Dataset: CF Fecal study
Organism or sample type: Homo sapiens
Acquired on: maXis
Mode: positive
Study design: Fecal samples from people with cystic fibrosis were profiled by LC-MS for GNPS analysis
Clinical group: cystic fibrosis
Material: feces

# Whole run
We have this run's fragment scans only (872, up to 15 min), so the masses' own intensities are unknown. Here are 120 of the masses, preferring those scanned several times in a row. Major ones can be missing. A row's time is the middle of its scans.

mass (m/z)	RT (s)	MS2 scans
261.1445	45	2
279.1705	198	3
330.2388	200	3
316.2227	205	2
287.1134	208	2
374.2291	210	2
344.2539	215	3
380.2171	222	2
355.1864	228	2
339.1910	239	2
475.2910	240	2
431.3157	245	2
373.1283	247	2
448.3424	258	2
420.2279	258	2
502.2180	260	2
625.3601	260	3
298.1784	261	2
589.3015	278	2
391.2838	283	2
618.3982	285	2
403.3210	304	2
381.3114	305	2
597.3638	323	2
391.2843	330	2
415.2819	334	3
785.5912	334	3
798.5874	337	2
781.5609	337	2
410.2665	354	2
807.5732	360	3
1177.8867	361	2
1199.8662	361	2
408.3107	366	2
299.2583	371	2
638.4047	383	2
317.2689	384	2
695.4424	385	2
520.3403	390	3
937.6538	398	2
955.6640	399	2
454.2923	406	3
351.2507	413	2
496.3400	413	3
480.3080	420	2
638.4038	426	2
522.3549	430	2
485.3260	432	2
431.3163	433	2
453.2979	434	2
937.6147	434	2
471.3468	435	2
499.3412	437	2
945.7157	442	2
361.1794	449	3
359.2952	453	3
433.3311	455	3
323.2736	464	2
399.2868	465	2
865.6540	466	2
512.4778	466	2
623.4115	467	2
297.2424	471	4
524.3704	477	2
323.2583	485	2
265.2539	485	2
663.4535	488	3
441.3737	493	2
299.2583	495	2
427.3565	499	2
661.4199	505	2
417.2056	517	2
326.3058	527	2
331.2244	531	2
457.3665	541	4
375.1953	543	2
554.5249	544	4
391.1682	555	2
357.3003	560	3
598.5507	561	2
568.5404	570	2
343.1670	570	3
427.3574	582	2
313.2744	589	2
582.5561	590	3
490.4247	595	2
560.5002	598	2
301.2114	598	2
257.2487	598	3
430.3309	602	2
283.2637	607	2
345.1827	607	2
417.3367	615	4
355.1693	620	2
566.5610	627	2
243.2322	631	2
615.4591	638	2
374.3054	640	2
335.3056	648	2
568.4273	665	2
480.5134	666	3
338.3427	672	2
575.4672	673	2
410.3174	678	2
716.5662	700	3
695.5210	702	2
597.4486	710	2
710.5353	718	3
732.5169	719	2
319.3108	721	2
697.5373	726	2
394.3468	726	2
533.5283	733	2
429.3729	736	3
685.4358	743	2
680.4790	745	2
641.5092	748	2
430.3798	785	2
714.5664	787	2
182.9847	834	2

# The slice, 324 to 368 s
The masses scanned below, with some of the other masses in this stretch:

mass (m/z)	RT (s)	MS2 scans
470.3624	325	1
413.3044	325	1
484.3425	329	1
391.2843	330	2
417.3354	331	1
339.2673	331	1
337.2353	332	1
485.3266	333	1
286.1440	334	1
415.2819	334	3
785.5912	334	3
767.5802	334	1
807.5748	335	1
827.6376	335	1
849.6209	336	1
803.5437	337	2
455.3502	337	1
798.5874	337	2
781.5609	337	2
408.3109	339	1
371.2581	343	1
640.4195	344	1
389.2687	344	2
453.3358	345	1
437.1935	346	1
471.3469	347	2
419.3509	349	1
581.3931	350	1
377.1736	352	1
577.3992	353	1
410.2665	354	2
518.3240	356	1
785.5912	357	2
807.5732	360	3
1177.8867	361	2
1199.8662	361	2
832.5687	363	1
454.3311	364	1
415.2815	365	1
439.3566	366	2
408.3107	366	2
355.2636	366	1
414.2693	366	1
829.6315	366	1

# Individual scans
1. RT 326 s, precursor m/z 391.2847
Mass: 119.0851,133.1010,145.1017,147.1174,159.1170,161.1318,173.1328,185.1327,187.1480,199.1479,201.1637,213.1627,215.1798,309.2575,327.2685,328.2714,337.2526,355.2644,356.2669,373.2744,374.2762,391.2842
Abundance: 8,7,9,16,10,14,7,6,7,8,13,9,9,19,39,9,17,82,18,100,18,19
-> Neutral formula C24H38O4 ([M+H]+); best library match 12-Ketolithocholic acid, SMILES CC(CCC(=O)O)C1CCC2C3CCC4CC(O)CCC4(C)C3CC(=O)C12C.
Fragment ions:
391.2842 C24H39O4+ precursor
373.2744 C24H37O3+ (H2O lost)
355.2644 C24H35O2+ (2 H2O lost)
337.2526 C24H33O+ (3 H2O lost)
327.2685 C23H35O+ (CH2O2 + H2O lost)
309.2575 C23H33+
215.1798 C16H23+ (C8H16O4 lost)
213.1627 C16H21+ (C8H18O4 lost)
201.1637 C15H21+ (C9H18O4 lost)
199.1479 C15H19+ (C9H20O4 lost)
187.1480 C14H19+
185.1327 C14H17+
173.1328 C13H17+
161.1318 C12H17+
159.1170 C12H15+
147.1174 C11H15+
145.1017 C11H13+
133.1010 C10H13+
119.0851 C9H11+

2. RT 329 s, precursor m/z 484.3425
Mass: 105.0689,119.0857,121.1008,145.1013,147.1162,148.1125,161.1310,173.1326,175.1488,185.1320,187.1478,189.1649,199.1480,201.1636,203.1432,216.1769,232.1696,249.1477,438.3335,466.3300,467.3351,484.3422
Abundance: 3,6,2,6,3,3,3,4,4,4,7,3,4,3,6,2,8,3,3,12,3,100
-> Tentative composition C30H46NO4+. (p = 0.89).
Fragment ions:
484.3422 C30H46NO4+ precursor
466.3300 C30H44NO3+ (H2O lost)
249.1477 C15H21O3+
232.1696 C15H22NO+
203.1432 C14H19O+
201.1636 C15H21+
199.1480 C15H19+
187.1478 C14H19+
185.1320 C14H17+
175.1488 C13H19+
173.1326 C13H17+
148.1125 C10H14N+
147.1162 C11H15+
145.1013 C11H13+
121.1008 C9H13+
119.0857 C9H11+
105.0689 C8H9+

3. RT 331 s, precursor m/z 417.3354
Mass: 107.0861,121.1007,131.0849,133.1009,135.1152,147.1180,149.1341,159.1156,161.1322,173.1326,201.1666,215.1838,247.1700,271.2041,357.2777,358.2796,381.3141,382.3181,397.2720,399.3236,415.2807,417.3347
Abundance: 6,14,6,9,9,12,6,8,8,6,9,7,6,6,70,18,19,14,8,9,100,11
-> The ion is C27H45O3+. A better scan would help confirm this.

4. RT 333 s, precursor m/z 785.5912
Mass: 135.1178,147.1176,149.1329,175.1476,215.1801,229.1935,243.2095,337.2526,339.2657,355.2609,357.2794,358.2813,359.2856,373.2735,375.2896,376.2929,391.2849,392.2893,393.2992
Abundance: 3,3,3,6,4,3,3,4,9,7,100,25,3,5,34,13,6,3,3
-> The ion is C48H81O8+. (p = 1.00).
Fragment ions:
391.2849 C24H39O4+
375.2896 C24H39O3+
373.2735 C24H37O3+
357.2794 C24H37O2+
355.2609 C24H35O2+
215.1801 C16H23+
175.1476 C13H19+

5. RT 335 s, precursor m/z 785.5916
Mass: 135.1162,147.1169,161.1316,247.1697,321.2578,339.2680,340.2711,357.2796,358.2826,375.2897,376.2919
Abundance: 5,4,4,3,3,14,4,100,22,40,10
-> The ion is C48H81O8+. (p = 1.00). Class: Steroids and steroid derivatives.
Fragment ions:
375.2897 C24H39O3+
357.2796 C24H37O2+
339.2680 C24H35O+
147.1169 C11H15+
135.1162 C10H15+

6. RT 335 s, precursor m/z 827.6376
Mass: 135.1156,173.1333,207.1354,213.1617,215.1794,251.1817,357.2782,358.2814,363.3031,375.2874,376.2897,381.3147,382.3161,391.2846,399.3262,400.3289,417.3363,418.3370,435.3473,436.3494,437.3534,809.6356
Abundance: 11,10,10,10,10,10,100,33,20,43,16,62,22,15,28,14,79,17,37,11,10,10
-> By mass alone: 173.1333 C13H17+. No confident formula. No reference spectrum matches.

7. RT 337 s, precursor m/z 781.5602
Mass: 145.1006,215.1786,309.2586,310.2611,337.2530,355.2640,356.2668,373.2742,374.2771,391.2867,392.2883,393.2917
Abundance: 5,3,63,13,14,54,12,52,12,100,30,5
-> The ion is C48H77O8+. (p = 1.00). Class: Steroids and steroid derivatives.
Fragment ions:
373.2742 C24H37O3+
355.2640 C24H35O2+
337.2530 C24H33O+
309.2586 C23H33+
145.1006 C11H13+

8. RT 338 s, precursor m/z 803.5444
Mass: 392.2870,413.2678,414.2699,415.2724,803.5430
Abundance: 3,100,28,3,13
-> The ion is C48H76NaO8+. (p = 1.00)

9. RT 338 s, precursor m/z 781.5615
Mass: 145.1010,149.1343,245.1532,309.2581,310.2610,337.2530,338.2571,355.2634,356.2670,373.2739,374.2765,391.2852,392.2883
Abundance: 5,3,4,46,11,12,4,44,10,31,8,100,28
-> The ion is C48H77O8+. (p = 1.00).
Fragment ions:
391.2852 C24H39O4+
373.2739 C24H37O3+
355.2634 C24H35O2+
337.2530 C24H33O+
309.2581 C23H33+
145.1010 C11H13+

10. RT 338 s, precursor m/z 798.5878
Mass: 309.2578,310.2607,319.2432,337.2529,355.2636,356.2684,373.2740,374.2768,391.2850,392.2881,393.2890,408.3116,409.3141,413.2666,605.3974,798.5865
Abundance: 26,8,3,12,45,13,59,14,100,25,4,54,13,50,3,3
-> The ion is C48H80NO8+. Another ion of the same compound would help confirm this. (p = 0.92).
Fragment ions:
798.5865 C48H80NO8+ precursor
413.2666 C26H37O4+
408.3116 C24H42NO4+
391.2850 C24H39O4+
373.2740 C24H37O3+
355.2636 C24H35O2+
337.2529 C24H33O+
309.2578 C23H33+

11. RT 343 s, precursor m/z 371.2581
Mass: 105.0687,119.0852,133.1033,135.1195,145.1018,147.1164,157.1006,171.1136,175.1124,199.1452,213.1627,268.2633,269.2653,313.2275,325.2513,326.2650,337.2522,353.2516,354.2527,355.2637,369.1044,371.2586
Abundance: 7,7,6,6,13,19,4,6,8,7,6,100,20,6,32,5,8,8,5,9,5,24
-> The ion is C24H35O3+. A better scan would help confirm this. Some main peaks are unassigned, so the spectrum may be mixed.

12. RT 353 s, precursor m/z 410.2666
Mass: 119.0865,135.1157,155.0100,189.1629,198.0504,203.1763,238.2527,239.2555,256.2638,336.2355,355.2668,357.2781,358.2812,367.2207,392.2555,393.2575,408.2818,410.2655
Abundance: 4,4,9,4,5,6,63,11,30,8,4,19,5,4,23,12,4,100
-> Probably LPE O-14:1, C19H40NO6P, as [M+H]+. (p = 0.78).
Fragment ions:
410.2655 C19H41NO6P+ precursor
392.2555 C19H39NO5P+ (H2O lost)
256.2638 C16H34NO+ (C3H7O5P lost)
238.2527 C16H32N+ (C3H9O6P lost)
189.1629 C14H21+
155.0100 C3H8O5P+

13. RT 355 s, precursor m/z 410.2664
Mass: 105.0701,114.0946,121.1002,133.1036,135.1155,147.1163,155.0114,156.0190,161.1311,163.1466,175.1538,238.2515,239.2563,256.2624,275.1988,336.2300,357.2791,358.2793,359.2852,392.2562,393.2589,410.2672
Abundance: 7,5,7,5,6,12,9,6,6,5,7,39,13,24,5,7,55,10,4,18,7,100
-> Tentative composition C19H41NO6P+. (p = 0.79).
Fragment ions:
410.2672 C19H41NO6P+ precursor
392.2562 C19H39NO5P+ (H2O lost)
336.2300 C16H35NO4P+ (C3H6O2 lost)
275.1988 C18H27O2+
256.2624 C16H34NO+ (C3H7O5P lost)
238.2515 C16H32N+ (C3H9O6P lost)
147.1163 C11H15+
121.1002 C9H13+
105.0701 C8H9+

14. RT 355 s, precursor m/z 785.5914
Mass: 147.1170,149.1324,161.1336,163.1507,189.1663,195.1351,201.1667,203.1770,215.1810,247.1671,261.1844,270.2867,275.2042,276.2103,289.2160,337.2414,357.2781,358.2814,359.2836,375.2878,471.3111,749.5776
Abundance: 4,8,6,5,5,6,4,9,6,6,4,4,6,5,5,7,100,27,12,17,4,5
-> The ion is C48H81O8+. A better scan would help confirm this. (p = 0.97).
Fragment ions:
375.2878 C24H39O3+
357.2781 C24H37O2+
289.2160 C19H29O2+
149.1324 C11H17+
147.1170 C11H15+

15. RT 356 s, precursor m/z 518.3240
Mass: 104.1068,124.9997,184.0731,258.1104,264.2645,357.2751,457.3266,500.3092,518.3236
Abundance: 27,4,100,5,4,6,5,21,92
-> lysophosphatidylcholine; LPC 18:3; C26H48NO7P; [M+H]+.
Fragment ions:
518.3236 C26H49NO7P+ precursor
258.1104 C8H21NO6P+
184.0731 C5H15NO4P+
124.9997 C2H6O4P+
104.1068 C5H14NO+

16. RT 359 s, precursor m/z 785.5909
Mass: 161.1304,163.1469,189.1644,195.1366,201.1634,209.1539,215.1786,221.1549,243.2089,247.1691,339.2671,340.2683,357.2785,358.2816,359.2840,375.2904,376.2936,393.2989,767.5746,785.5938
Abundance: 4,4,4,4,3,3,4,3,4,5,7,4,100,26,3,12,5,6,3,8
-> The ion is C48H81O8+. (p = 1.00).
Fragment ions:
785.5938 C48H81O8+ precursor
393.2989 C24H41O4+
375.2904 C24H39O3+
357.2785 C24H37O2+
339.2671 C24H35O+
247.1691 C16H23O2+
215.1786 C16H23+
189.1644 C14H21+

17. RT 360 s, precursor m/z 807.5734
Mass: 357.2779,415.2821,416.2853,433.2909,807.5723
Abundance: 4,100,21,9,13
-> The ion is C48H80NaO8+. (p = 1.00)

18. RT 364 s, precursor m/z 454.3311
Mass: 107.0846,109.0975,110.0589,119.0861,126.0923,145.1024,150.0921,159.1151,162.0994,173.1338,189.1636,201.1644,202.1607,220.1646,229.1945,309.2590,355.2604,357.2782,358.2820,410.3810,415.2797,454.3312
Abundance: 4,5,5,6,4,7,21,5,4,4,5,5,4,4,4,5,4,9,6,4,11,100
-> Tentative composition C29H44NO3+.

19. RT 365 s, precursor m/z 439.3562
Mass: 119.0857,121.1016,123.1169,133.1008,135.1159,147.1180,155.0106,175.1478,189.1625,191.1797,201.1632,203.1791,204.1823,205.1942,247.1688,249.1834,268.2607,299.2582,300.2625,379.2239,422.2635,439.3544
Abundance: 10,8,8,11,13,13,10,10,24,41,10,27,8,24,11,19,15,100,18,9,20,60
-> The ion is C30H47O2+. (p = 1.00).
Fragment ions:
439.3544 C30H47O2+ precursor
249.1834 C16H25O2+ (C14H22 lost)
247.1688 C16H23O2+ (C14H24 lost)
205.1942 C15H25+
203.1791 C15H23+
201.1632 C15H21+
191.1797 C14H23+
189.1625 C14H21+
175.1478 C13H19+
135.1159 C10H15+
133.1008 C10H13+
123.1169 C9H15+
121.1016 C9H13+
119.0857 C9H11+
Candidates, with the chance of each:
Oleanolic acid, CC1(C)CCC2(C(=O)O)CCC3(C)C(=CCC4C5(C)CCC(O)C(C)(C)C5CCC43C)C2C1 as [M+H-H2O]+, p=0.10
CC1(C)CCC2(C(=O)O)CCC3(C)C(=CCC4C5(C)CC=CC(C)(C)C5CCC43C)C2C1 as [M+H]+, p=0.07
Ursolic acid, CC1CCC2(C(=O)O)CCC3(C)C(=CCC4C5(C)CCC(O)C(C)(C)C5CCC43C)C2C1C as [M+H-H2O]+, p=0.06
Ursolic acid (Malol), CC1CC(C(=O)O)C2CCC3(C)C(=CCC4C5(C)CCC(O)C(C)(C)C5CCC43C)C2C1C as [M+H-H2O]+, p=0.04
Dulcioic acid, CC1C(C(=O)O)CCC2(C)CCC3(C)C(=CCC4C5(C)CCC(O)C(C)(C)C5CCC43C)C12 as [M+H-H2O]+, p=0.03
not listed, p=0.70

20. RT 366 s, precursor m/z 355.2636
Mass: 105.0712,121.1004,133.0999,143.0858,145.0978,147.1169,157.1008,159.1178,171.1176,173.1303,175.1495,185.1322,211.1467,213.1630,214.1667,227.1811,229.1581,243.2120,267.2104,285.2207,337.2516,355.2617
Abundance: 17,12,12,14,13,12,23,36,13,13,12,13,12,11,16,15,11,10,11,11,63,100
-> The ion is C24H35O2+.

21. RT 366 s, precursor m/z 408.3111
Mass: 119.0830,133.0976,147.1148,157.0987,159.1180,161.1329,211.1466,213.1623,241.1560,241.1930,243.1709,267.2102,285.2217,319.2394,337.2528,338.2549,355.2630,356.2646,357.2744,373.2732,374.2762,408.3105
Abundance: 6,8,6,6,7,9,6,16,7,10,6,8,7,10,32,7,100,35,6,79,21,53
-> [M+NH4]+ of C24H38O4; best candidate, uncertain: 3a,7k-chenodeoxy-cholic-acid, CC(CCC(=O)O)C1CCC2C3C(=O)CC4CC(O)CCC4(C)C3CCC12C. (p = 0.56). Class: Steroids and steroid derivatives. A better scan would help confirm this.
Fragment ions:
408.3105 C24H42NO4+ precursor
373.2732 C24H37O3+ (H2O + NH3 lost)
355.2630 C24H35O2+ (2 H2O + NH3 lost)
337.2528 C24H33O+
213.1623 C16H21+
161.1329 C12H17+
Candidates for C24H38O4 [M+NH4]+, with the chance of each:
3a,7k-chenodeoxy-cholic-acid, CC(CCC(=O)O)C1CCC2C3C(=O)CC4CC(O)CCC4(C)C3CCC12C, p=0.56
12alpha-hydroxy-3-oxo-5beta-cholan-24-oate, CC(CCC(=O)O)C1CCC2C3CCC4CC(=O)CCC4(C)C3CC(O)C12C, p=0.16
CC(CCC(=O)O)C1CCC2C3CC(=O)C4CC(O)CCC4(C)C3CCC12C, p=0.04
not listed, p=0.24

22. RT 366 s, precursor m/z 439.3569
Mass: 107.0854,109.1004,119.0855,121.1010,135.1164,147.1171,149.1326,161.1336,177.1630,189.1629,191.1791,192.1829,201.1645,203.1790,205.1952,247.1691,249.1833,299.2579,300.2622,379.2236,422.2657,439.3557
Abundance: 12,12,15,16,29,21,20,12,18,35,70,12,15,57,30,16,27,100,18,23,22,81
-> The ion is C30H47O2+. (p = 1.00).
Fragment ions:
439.3557 C30H47O2+ precursor
249.1833 C16H25O2+ (C14H22 lost)
247.1691 C16H23O2+ (C14H24 lost)
205.1952 C15H25+
203.1790 C15H23+
201.1645 C15H21+
191.1791 C14H23+
189.1629 C14H21+
177.1630 C13H21+
149.1326 C11H17+
147.1171 C11H15+
135.1164 C10H15+
121.1010 C9H13+
119.0855 C9H11+
109.1004 C8H13+
107.0854 C8H11+

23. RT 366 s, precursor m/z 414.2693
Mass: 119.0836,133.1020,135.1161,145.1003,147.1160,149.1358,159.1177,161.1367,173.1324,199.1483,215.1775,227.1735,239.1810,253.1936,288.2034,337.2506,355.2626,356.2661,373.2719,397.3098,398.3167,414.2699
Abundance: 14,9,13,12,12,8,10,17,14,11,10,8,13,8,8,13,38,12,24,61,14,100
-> The ion is C24H38NaO4+. The selected precursor is its M+1 isotope peak. (p = 0.92)

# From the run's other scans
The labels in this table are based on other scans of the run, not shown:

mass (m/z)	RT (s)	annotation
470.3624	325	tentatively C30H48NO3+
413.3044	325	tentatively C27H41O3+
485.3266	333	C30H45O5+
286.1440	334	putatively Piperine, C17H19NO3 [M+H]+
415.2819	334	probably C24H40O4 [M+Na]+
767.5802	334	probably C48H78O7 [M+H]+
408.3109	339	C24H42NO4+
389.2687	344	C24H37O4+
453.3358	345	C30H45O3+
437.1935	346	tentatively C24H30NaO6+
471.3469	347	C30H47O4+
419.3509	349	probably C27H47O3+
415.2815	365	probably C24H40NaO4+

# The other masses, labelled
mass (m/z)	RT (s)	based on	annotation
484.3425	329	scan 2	tentatively C30H46NO4+
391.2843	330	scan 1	putatively 12-Ketolithocholic acid, C24H38O4 [M+H]+
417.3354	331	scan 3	probably C27H45O3+
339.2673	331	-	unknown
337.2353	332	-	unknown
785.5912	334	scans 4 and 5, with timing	probably [2M+H]+ of the molecule that gives 415.2819 (C24H40O4)
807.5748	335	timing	probably [2M+Na]+ of the molecule that gives 415.2819 (C24H40O4)
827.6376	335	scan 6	unknown
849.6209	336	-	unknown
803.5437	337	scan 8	C48H76NaO8+
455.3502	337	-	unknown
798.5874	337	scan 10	probably C48H80NO8+
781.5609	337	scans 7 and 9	C48H77O8+
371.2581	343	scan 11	probably C24H35O3+ (the spectrum may be mixed)
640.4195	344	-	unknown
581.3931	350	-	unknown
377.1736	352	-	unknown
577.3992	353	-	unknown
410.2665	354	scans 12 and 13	likely LPE O-14:1, C19H40NO6P [M+H]+
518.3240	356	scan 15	LPC 18:3, C26H48NO7P [M+H]+
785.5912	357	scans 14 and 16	probably C48H81O8+
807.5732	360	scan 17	C48H80NaO8+
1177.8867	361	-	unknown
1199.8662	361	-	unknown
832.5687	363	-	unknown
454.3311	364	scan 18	tentatively C29H44NO3+
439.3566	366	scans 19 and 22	C30H47O2+
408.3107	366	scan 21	tentatively 3a,7k-chenodeoxy-cholic-acid, C24H38O4 [M+NH4]+
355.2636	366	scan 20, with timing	probably [M+H-2H2O]+ of the molecule that gives 408.3107 (tentatively 3a,7k-chenodeoxy-cholic-acid)
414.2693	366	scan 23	perhaps an isotope peak of C24H38NaO4+
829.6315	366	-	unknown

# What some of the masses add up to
- At 334 s, 3 masses probably come from one molecule, C24H40O4: 415.2819 [M+Na]+, 785.5912 [2M+H]+ and 807.5748 [2M+Na]+.
- At 366 s, 2 masses probably come from one molecule, tentatively 3a,7k-chenodeoxy-cholic-acid (C24H38O4): 408.3107 [M+NH4]+ and 355.2636 [M+H-2H2O]+.